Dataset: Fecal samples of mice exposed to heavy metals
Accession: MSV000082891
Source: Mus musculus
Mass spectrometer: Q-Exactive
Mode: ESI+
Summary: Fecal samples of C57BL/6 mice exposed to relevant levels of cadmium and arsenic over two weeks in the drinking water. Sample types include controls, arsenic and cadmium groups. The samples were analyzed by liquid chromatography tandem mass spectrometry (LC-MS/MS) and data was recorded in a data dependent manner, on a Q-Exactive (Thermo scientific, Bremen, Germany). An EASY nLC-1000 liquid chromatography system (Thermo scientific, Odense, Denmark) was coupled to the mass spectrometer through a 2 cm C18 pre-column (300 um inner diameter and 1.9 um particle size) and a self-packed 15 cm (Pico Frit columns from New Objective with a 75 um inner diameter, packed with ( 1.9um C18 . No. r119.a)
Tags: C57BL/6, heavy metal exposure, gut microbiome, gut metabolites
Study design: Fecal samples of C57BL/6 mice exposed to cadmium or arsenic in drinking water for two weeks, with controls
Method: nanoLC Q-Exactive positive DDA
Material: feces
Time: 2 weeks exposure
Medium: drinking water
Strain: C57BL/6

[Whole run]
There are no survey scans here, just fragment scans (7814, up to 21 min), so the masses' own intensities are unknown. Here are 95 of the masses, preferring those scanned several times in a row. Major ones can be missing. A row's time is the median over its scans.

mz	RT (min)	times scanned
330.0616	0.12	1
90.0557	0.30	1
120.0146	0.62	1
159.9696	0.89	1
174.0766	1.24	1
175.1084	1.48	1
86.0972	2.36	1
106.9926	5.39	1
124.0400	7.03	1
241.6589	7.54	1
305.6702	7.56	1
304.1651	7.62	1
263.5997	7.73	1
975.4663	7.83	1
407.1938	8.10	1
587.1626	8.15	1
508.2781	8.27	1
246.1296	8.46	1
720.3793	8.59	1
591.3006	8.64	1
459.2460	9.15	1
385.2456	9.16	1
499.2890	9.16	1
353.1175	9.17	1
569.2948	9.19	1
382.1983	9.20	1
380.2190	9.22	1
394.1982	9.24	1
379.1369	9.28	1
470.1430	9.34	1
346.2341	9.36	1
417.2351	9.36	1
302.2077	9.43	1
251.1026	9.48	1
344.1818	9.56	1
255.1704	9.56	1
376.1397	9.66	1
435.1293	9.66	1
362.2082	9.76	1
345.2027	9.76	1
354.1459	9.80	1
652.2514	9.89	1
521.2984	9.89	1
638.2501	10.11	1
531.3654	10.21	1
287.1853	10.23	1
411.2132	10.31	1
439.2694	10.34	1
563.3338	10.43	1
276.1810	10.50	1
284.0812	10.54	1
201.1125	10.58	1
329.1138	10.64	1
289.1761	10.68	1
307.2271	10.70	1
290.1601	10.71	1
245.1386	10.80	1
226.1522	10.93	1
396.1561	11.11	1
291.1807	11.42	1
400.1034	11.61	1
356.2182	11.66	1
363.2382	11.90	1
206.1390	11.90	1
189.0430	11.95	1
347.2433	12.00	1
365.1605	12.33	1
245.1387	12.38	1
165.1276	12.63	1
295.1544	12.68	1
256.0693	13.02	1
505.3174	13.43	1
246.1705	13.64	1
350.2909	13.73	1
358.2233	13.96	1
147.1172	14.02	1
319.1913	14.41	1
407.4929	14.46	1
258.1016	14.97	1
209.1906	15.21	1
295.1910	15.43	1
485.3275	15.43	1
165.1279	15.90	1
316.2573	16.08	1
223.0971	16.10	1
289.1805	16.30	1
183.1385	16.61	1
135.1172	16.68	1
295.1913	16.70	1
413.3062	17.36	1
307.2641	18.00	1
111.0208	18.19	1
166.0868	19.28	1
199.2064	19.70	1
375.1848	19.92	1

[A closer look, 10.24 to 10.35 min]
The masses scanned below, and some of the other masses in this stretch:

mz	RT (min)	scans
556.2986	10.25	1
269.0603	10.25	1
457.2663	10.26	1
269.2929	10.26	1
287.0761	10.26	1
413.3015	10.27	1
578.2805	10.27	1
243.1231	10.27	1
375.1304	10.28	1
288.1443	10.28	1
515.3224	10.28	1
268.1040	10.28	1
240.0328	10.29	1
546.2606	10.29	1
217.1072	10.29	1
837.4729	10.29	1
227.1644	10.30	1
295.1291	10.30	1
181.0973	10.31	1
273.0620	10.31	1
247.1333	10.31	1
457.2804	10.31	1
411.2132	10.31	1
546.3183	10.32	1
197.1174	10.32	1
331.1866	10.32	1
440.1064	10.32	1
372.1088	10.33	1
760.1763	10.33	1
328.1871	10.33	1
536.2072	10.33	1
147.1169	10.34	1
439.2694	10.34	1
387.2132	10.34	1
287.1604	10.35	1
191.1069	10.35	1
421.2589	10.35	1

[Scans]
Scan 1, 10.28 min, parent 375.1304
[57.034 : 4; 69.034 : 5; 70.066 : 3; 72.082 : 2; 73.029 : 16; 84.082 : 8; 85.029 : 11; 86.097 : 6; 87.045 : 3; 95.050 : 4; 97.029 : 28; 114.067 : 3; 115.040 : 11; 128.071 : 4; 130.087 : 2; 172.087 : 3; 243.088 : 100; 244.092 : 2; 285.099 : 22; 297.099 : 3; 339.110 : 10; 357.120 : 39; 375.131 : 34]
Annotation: Ion C17H19N4O6+, likely [M+H]+ of C17H18N4O6; structure open. Confidence 0.98. Likely class: Pteridines and derivatives.
Assigned peaks: 57.034 C3H5O+; 69.034 C4H5O+; 73.029 C3H5O2+; 84.082 C5H10N+; 85.029 C4H5O2+; 86.097 C5H12N+; 95.050 C6H7O+; 97.029 C5H5O2+; 115.040 C5H7O3+; 128.071 C6H10NO2+; 285.099 C14H13N4O3+ (loss of C3H6O3); 339.110 C17H15N4O4+ (loss of 2 H2O); 357.120 C17H17N4O5+ (loss of H2O); 375.131 precursor

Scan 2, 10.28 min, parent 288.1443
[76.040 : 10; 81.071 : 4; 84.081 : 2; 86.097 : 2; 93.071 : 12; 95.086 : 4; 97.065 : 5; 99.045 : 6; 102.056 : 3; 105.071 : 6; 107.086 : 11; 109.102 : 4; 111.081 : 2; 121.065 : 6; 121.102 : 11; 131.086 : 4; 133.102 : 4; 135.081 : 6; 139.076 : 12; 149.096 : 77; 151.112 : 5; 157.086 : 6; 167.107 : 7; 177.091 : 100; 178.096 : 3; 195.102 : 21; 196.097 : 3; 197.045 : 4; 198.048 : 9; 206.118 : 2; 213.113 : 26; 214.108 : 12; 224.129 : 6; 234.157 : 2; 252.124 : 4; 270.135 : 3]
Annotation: Ion C13H22NO6+, likely [M+H]+ of C13H21NO6; structure open. Confidence 0.94. Likely class: Carboxylic acids and derivatives.
Assigned peaks: 76.040 C2H6NO2+; 93.071 C7H9+; 95.086 C7H11+; 97.065 C6H9O+; 99.045 C5H7O2+; 105.071 C8H9+; 107.086 C8H11+; 109.102 C8H13+; 121.065 C8H9O+; 121.102 C9H13+; 131.086 C10H11+; 135.081 C9H11O+; 139.076 C8H11O2+; 149.096 C10H13O+; 151.112 C10H15O+; 157.086 C8H13O3+; 167.107 C10H15O2+; 177.091 C11H13O2+; 195.102 C11H15O3+ (loss of C2H7NO3); 213.113 C11H17O4+ (loss of C2H5NO2); 214.108 C10H16NO4+ (loss of C3H6O2); 224.129 C12H18NO3+ (loss of CH2O2 + H2O)

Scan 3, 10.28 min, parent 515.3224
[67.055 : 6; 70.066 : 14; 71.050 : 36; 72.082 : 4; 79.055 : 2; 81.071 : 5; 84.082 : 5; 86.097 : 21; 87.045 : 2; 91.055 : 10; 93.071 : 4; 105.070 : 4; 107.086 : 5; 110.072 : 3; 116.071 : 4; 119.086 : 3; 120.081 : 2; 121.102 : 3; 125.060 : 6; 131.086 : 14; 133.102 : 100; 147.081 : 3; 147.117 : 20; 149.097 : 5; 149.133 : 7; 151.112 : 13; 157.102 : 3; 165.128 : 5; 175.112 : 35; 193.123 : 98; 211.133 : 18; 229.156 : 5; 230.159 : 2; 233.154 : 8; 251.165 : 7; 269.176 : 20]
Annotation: Small ions: 149.133 C11H17+, 147.117 C11H15+, 133.102 C10H13+, 131.086 C10H11+, 107.086 C8H11+, 91.055 C7H7+, 86.097 C5H12N+, 84.082 C5H10N+, 71.050 C4H7O+, 70.066 C4H8N+, 67.055 C5H7+. Often a marker: 86.097 (leucine or isoleucine immonium); isomers are possible. Formula: undetermined. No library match.

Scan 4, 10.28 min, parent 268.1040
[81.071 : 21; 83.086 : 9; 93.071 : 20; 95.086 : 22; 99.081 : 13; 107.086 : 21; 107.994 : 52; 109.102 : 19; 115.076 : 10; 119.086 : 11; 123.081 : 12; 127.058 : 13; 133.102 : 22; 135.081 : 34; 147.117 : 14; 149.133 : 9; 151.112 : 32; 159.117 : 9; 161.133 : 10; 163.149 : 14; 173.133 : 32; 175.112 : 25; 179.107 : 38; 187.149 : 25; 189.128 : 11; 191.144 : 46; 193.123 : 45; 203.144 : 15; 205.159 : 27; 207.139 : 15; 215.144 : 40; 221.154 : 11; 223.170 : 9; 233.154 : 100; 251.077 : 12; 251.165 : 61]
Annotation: Mass differences fit NH3 to 251.077. Formula: undetermined. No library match.

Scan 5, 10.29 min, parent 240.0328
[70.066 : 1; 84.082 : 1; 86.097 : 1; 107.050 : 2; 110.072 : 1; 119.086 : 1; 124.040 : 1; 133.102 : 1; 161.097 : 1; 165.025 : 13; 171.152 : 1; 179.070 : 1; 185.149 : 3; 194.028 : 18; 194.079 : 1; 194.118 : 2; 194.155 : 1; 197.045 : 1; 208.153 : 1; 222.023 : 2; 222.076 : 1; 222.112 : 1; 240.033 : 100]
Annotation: Ion formula probably C10H10NO4S+. This scan alone may not settle the call. Confidence 0.74.
Assigned peaks: 107.050 C7H7O+; 124.040 C6H6NO2+; 165.025 C8H7NOS+•; 194.028 C9H8NO2S+ (loss of CH2O2); 222.023 C10H8NO3S+ (loss of H2O); 240.033 precursor

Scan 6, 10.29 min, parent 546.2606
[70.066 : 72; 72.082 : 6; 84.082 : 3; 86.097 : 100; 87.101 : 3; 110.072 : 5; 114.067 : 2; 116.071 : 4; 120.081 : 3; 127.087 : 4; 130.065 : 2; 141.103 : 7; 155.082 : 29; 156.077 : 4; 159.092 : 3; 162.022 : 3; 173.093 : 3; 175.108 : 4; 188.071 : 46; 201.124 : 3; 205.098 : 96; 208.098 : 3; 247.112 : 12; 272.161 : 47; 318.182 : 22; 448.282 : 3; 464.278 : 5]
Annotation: Small ions: 110.072 C5H8N3+, 86.097 C5H12N+, 72.082 C4H10N+, 70.066 C4H8N+. Often a marker: 86.097 (leucine or isoleucine immonium), 70.066 (proline immonium); isomers are possible. Formula: undetermined. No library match.

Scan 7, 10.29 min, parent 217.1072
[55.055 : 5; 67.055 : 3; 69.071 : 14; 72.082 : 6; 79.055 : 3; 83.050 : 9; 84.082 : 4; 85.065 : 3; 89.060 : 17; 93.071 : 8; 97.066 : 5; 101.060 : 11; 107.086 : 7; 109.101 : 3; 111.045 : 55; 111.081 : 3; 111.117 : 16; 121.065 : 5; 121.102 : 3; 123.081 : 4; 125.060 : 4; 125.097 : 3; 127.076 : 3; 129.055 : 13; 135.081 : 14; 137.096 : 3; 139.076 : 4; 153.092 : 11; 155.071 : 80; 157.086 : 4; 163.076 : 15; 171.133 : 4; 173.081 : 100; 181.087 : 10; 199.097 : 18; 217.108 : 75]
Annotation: Ion formula probably C10H17O5+. Confidence 0.68.
Assigned peaks: 55.055 C4H7+; 69.071 C5H9+; 83.050 C5H7O+; 89.060 C4H9O2+; 93.071 C7H9+; 97.066 C6H9O+; 101.060 C5H9O2+; 107.086 C8H11+; 111.045 C6H7O2+; 111.117 C8H15+; 121.065 C8H9O+; 129.055 C6H9O3+ (loss of C4H8O2); 135.081 C9H11O+; 139.076 C8H11O2+ (loss of C2H6O3); 153.092 C9H13O2+ (loss of CH2O2 + H2O); 155.071 C8H11O3+ (loss of C2H6O2); 163.076 C10H11O2+ (loss of 3 H2O); 173.081 C8H13O4+ (loss of C2H4O); 181.087 C10H13O3+ (loss of 2 H2O); 199.097 C10H15O4+ (loss of H2O); 217.108 precursor

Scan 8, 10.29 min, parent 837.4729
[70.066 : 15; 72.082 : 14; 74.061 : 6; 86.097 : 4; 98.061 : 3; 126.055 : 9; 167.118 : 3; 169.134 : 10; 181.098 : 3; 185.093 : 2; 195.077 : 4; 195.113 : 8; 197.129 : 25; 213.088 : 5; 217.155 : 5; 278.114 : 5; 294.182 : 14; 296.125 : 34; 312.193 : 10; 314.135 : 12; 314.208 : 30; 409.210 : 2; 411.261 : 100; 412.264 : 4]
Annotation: Ion formula probably C39H65N8O12+. Confidence 0.56.
Assigned peaks: 70.066 C4H8N+; 72.082 C4H10N+; 74.061 C3H8NO+; 86.097 C5H12N+; 126.055 C6H8NO2+; 169.134 C9H17N2O+; 195.077 C9H11N2O3+; 195.113 C10H15N2O2+; 197.129 C10H17N2O2+; 213.088 C9H13N2O4+; 217.155 C10H21N2O3+; 278.114 C13H16N3O4+; 294.182 C15H24N3O3+; 296.125 C13H18N3O5+; 312.193 C15H26N3O4+; 314.135 C13H20N3O6+

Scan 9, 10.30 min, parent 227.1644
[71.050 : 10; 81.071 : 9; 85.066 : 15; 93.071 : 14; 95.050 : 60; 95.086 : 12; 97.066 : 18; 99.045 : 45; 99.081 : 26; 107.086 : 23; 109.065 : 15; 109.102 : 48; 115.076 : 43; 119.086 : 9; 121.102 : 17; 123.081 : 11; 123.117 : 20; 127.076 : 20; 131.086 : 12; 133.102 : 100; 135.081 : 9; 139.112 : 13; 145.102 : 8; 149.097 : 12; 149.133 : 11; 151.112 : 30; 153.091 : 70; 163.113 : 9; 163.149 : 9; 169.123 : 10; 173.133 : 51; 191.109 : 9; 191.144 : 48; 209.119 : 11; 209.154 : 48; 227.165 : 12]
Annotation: Ion C13H23O3+, likely [M+H]+ of C13H22O3; structure open. Confidence 0.95.
Assigned peaks: 71.050 C4H7O+; 81.071 C6H9+; 85.066 C5H9O+; 93.071 C7H9+; 95.050 C6H7O+; 95.086 C7H11+; 97.066 C6H9O+; 99.045 C5H7O2+; 99.081 C6H11O+; 107.086 C8H11+; 109.065 C7H9O+; 109.102 C8H13+; 115.076 C6H11O2+; 119.086 C9H11+; 121.102 C9H13+; 123.081 C8H11O+; 123.117 C9H15+; 127.076 C7H11O2+; 131.086 C10H11+; 133.102 C10H13+; 139.112 C9H15O+ (loss of C4H8O2); 145.102 C11H13+; 149.097 C10H13O+; 149.133 C11H17+ (loss of C2H6O3); 151.112 C10H15O+ (loss of C3H8O2); 153.091 C9H13O2+ (loss of C4H10O); 163.113 C11H15O+; 163.149 C12H19+ (loss of CH2O2 + H2O); 169.123 C10H17O2+ (loss of C3H6O); 173.133 C13H17+ (loss of 3 H2O); 191.144 C13H19O+ (loss of 2 H2O); 209.154 C13H21O2+ (loss of H2O); 227.165 precursor

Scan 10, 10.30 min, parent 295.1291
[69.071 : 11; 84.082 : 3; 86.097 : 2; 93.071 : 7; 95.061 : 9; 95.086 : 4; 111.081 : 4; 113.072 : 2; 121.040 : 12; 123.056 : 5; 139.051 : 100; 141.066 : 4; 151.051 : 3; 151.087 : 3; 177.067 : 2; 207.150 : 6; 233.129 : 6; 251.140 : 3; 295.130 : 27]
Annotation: Ion C14H19N2O5+, likely [M+H]+ of C14H18N2O5; structure open. Confidence 0.81.
Assigned peaks: 69.071 C5H9+; 93.071 C7H9+; 95.061 C5H7N2+; 121.040 C6H5N2O+; 123.056 C6H7N2O+; 139.051 C6H7N2O2+; 141.066 C6H9N2O2+; 207.150 C12H19N2O+ (loss of C2O4); 233.129 C13H17N2O2+ (loss of CH2O3); 295.130 precursor

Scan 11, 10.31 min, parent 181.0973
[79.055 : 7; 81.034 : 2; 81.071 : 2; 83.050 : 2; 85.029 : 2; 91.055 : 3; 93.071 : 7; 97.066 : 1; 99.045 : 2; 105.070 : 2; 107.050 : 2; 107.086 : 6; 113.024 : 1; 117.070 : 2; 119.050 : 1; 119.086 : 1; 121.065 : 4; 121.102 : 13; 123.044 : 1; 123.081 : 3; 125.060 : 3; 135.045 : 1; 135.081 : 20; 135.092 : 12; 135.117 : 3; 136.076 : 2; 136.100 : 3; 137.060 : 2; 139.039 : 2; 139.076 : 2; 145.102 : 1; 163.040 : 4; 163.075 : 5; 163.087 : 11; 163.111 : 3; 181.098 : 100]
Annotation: Ion formula C9H13N2O2+; adduct and structure open. Confidence 0.99.
Assigned peaks: 79.055 C6H7+; 81.034 C5H5O+; 81.071 C6H9+; 83.050 C5H7O+ (loss of C4H6N2O); 85.029 C4H5O2+ (loss of C5H8N2); 91.055 C7H7+ (loss of C2H6N2O2); 93.071 C7H9+ (loss of C2H4N2O2); 97.066 C6H9O+ (loss of C3H4N2O); 99.045 C5H7O2+ (loss of C4H6N2); 105.070 C8H9+ (loss of CH4N2O2); 107.050 C7H7O+ (loss of C2H6N2O); 107.086 C8H11+ (loss of CH2N2O2); 119.050 C8H7O+ (loss of CH6N2O); 121.065 C8H9O+ (loss of CH4N2O); 123.044 C7H7O2+ (loss of C2H6N2); 123.081 C8H11O+ (loss of CH2N2O); 125.060 C7H9O2+ (loss of C2H4N2); 135.045 C8H7O2+ (loss of CH6N2); 135.092 C8H11N2+ (loss of CH2O2); 136.076 C8H10NO+ (loss of CH3NO); 136.100 C8H12N2+•; 137.060 C8H9O2+ (loss of CH4N2); 139.076 C8H11O2+ (loss of CH2N2); 163.087 C9H11N2O+ (loss of H2O); 181.098 precursor

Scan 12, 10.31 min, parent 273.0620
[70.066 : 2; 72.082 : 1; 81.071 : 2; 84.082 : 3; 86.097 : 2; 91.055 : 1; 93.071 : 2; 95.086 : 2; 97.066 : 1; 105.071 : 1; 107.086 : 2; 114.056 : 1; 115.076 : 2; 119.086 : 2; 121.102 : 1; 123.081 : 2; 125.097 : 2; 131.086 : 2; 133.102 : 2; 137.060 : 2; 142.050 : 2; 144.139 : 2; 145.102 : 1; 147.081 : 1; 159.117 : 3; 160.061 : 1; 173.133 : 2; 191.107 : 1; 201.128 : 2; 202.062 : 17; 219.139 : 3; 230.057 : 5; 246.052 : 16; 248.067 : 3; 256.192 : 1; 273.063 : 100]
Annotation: Mass differences fit HCN to 246.052, HNCO to 230.057. Small ions: 142.050 C6H8NO3+, 121.102 C9H13+, 114.056 C5H8NO2+, 97.066 C6H9O+, 81.071 C6H9+, 72.082 C4H10N+, 70.066 C4H8N+. Ranked ion formulas (unconfirmed): C12H9N4O4+ 0.11. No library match.

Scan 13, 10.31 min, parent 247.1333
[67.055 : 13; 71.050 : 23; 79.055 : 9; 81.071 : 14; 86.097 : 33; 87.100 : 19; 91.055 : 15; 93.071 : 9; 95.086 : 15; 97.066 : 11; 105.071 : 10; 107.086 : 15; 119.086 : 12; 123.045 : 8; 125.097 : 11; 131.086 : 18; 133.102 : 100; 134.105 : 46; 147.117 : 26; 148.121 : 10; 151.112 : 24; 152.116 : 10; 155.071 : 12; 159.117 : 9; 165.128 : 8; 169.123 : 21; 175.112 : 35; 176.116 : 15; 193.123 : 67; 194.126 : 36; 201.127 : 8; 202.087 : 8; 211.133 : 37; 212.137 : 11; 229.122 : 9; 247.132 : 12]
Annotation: Small ions: 159.117 C12H15+, 147.117 C11H15+, 133.102 C10H13+, 131.086 C10H11+, 119.086 C9H11+, 107.086 C8H11+, 105.071 C8H9+, 97.066 C6H9O+, 95.086 C7H11+, 93.071 C7H9+, 91.055 C7H7+, 86.097 C5H12N+, 81.071 C6H9+, 79.055 C6H7+, 71.050 C4H7O+, 67.055 C5H7+. Often a marker: 91.055 (benzyl or tropylium), 86.097 (leucine or isoleucine immonium); isomers are possible. Formula: undetermined. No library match.

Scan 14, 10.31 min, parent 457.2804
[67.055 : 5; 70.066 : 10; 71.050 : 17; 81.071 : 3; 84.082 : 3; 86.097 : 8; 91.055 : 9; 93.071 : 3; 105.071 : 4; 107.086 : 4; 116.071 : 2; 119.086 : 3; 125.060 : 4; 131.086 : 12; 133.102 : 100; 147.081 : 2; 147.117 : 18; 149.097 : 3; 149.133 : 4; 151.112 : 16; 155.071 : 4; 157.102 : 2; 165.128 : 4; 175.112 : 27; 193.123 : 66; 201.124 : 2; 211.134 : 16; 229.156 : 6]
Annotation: Ion formula probably C24H41O8+. Confidence 0.81.
Assigned peaks: 67.055 C5H7+; 71.050 C4H7O+; 91.055 C7H7+; 105.071 C8H9+; 125.060 C7H9O2+; 131.086 C10H11+; 133.102 C10H13+; 147.117 C11H15+; 149.133 C11H17+; 151.112 C10H15O+; 155.071 C8H11O3+; 175.112 C12H15O+; 193.123 C12H17O2+; 211.134 C12H19O3+

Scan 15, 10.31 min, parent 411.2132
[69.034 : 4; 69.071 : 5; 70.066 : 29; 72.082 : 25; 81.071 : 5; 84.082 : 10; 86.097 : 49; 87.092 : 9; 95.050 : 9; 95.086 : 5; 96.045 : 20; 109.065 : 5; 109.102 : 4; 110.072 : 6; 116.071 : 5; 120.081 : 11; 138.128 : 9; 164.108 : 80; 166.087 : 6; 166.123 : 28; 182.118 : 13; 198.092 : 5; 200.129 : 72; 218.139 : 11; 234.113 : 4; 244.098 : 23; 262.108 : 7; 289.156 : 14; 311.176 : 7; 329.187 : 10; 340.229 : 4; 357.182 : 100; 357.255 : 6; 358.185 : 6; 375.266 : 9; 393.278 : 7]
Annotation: Mass differences fit 3 H2O to 357.182. Small ions: 138.128 C9H16N+, 120.081 C8H10N+, 116.071 C5H10NO2+, 109.065 C7H9O+, 96.045 C5H6NO+, 95.050 C6H7O+, 87.092 C4H11N2+, 86.097 C5H12N+, 84.082 C5H10N+, 81.071 C6H9+, 72.082 C4H10N+, 70.066 C4H8N+, 69.071 C5H9+. Often a marker: 86.097 (leucine or isoleucine immonium), 70.066 (proline immonium); isomers are possible. Ranked ion formulas (unconfirmed): C20H31N2O7+ 0.29; C19H28N6NaO3+ 0.21. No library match.

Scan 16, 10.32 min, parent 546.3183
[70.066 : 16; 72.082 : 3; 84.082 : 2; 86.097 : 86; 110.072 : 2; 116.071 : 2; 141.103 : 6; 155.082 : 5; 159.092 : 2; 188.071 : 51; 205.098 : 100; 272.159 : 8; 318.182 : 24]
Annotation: Small ions: 86.097 C5H12N+, 70.066 C4H8N+. Often a marker: 86.097 (leucine or isoleucine immonium), 70.066 (proline immonium); isomers are possible. Ranked ion formulas (unconfirmed): C29H44N3O7+ 0.18. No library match.

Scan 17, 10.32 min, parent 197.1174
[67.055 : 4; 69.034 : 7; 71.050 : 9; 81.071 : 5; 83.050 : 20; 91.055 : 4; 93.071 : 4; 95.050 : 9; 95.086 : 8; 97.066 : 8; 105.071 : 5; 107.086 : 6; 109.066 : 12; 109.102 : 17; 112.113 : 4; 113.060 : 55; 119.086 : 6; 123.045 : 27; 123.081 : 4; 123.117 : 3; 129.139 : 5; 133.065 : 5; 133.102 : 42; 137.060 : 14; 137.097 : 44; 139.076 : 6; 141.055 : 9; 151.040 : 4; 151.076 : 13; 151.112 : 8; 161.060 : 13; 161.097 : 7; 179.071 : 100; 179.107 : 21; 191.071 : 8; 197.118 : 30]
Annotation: Ion formula C11H17O3+; adduct and structure open. Confidence 0.92.
Assigned peaks: 69.034 C4H5O+; 71.050 C4H7O+; 81.071 C6H9+; 83.050 C5H7O+; 91.055 C7H7+; 93.071 C7H9+; 95.050 C6H7O+; 95.086 C7H11+; 97.066 C6H9O+; 105.071 C8H9+ (loss of C3H8O3); 107.086 C8H11+ (loss of C3H6O3); 109.066 C7H9O+ (loss of C4H8O2); 109.102 C8H13+ (loss of C3H4O3); 113.060 C6H9O2+ (loss of C5H8O); 119.086 C9H11+ (loss of C2H6O3); 123.045 C7H7O2+ (loss of C4H10O); 123.081 C8H11O+ (loss of C3H6O2); 133.065 C9H9O+; 133.102 C10H13+ (loss of CH2O2 + H2O); 137.060 C8H9O2+ (loss of C3H8O); 137.097 C9H13O+ (loss of C2H4O2); 139.076 C8H11O2+ (loss of C3H6O); 141.055 C7H9O3+ (loss of C4H8); 151.076 C9H11O2+ (loss of C2H6O); 151.112 C10H15O+ (loss of CH2O2); 161.097 C11H13O+ (loss of 2 H2O); 179.107 C11H15O2+ (loss of H2O); 197.118 precursor

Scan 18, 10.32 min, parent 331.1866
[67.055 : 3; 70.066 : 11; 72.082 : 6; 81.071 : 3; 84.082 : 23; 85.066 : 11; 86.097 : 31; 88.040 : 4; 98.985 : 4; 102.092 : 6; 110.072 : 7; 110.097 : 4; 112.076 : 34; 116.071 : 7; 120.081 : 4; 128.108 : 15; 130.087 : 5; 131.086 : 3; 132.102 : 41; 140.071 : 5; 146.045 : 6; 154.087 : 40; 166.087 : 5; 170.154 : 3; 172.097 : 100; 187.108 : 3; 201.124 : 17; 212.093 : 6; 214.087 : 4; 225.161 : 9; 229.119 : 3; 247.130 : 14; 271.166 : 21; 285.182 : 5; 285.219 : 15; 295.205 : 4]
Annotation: Ion C15H27N2O6+, likely [M+H]+ of C15H26N2O6; structure open. Confidence 0.96.
Assigned peaks: 70.066 C4H8N+; 72.082 C4H10N+; 84.082 C5H10N+; 85.066 C5H9O+; 86.097 C5H12N+; 102.092 C5H12NO+; 110.097 C7H12N+; 112.076 C6H10NO+; 116.071 C5H10NO2+; 128.108 C7H14NO+; 130.087 C6H12NO2+; 132.102 C6H14NO2+; 140.071 C7H10NO2+; 146.045 C5H8NO4+; 154.087 C8H12NO2+; 166.087 C9H12NO2+; 172.097 C8H14NO3+; 201.124 C9H17N2O3+; 212.093 C10H14NO4+; 225.161 C12H21N2O2+; 247.130 C10H19N2O5+ (loss of C5H8O); 271.166 C13H23N2O4+ (loss of C2H4O2); 285.182 C14H25N2O4+ (loss of CH2O2)

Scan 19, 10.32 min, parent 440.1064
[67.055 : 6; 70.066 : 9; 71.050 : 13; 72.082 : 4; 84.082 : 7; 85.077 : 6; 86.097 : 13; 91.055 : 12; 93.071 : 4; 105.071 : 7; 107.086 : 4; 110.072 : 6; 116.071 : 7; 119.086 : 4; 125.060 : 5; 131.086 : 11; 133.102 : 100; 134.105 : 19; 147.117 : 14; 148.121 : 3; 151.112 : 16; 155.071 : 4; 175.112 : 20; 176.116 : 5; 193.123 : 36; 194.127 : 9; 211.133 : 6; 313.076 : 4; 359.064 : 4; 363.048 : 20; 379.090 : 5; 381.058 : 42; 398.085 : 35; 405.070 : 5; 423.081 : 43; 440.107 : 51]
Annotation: Mass differences fit NH3 to 423.081. Small ions: 147.117 C11H15+, 133.102 C10H13+, 131.086 C10H11+, 116.071 C5H10NO2+, 105.071 C8H9+, 91.055 C7H7+, 86.097 C5H12N+, 85.077 C4H9N2+, 84.082 C5H10N+, 71.050 C4H7O+, 70.066 C4H8N+, 67.055 C5H7+. Ranked ion formulas (unconfirmed): C16H18N5O10+ 0.47; C19H19N3NaO8+ 0.21. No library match.

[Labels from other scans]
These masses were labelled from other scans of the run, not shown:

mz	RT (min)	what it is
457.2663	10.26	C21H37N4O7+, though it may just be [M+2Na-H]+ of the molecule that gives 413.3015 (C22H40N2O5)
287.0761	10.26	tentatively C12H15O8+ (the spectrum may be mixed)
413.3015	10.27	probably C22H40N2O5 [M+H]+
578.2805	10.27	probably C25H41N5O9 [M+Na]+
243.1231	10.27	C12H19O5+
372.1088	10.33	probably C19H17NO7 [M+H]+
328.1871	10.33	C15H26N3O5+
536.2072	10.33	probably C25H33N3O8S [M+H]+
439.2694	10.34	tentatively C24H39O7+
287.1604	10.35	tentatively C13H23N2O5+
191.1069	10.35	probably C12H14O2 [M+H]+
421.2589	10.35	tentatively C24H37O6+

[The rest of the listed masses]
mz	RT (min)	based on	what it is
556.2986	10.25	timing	probably [M+H]+ of the molecule that gives 578.2805 (C25H41N5O9)
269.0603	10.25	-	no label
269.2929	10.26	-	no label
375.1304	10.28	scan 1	probably C17H18N4O6 [M+H]+
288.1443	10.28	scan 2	probably C13H21NO6 [M+H]+
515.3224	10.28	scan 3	no label
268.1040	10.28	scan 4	no label
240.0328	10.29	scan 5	tentatively C10H10NO4S+
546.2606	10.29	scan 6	no label
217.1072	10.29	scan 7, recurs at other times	tentatively C10H17O5+ (perhaps background, or a peak's tail)
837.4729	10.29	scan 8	tentatively C39H65N8O12+
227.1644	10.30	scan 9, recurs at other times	probably C13H22O3 [M+H]+ (perhaps background, or a peak's tail)
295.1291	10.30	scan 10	probably C14H18N2O5 [M+H]+
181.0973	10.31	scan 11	C9H13N2O2+
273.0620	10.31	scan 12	no label
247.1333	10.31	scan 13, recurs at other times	no label (perhaps background, or a peak's tail)
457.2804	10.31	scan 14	tentatively C24H41O8+
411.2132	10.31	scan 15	no label
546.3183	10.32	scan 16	no label
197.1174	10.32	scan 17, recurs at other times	C11H17O3+ (perhaps background, or a peak's tail)
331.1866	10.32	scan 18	probably C15H26N2O6 [M+H]+
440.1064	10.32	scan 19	no label
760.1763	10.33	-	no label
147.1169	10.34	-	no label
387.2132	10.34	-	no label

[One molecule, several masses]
- At 10.27 min, 2 masses probably come from one molecule, C25H41N5O9: 578.2805 [M+Na]+ and 556.2986 [M+H]+.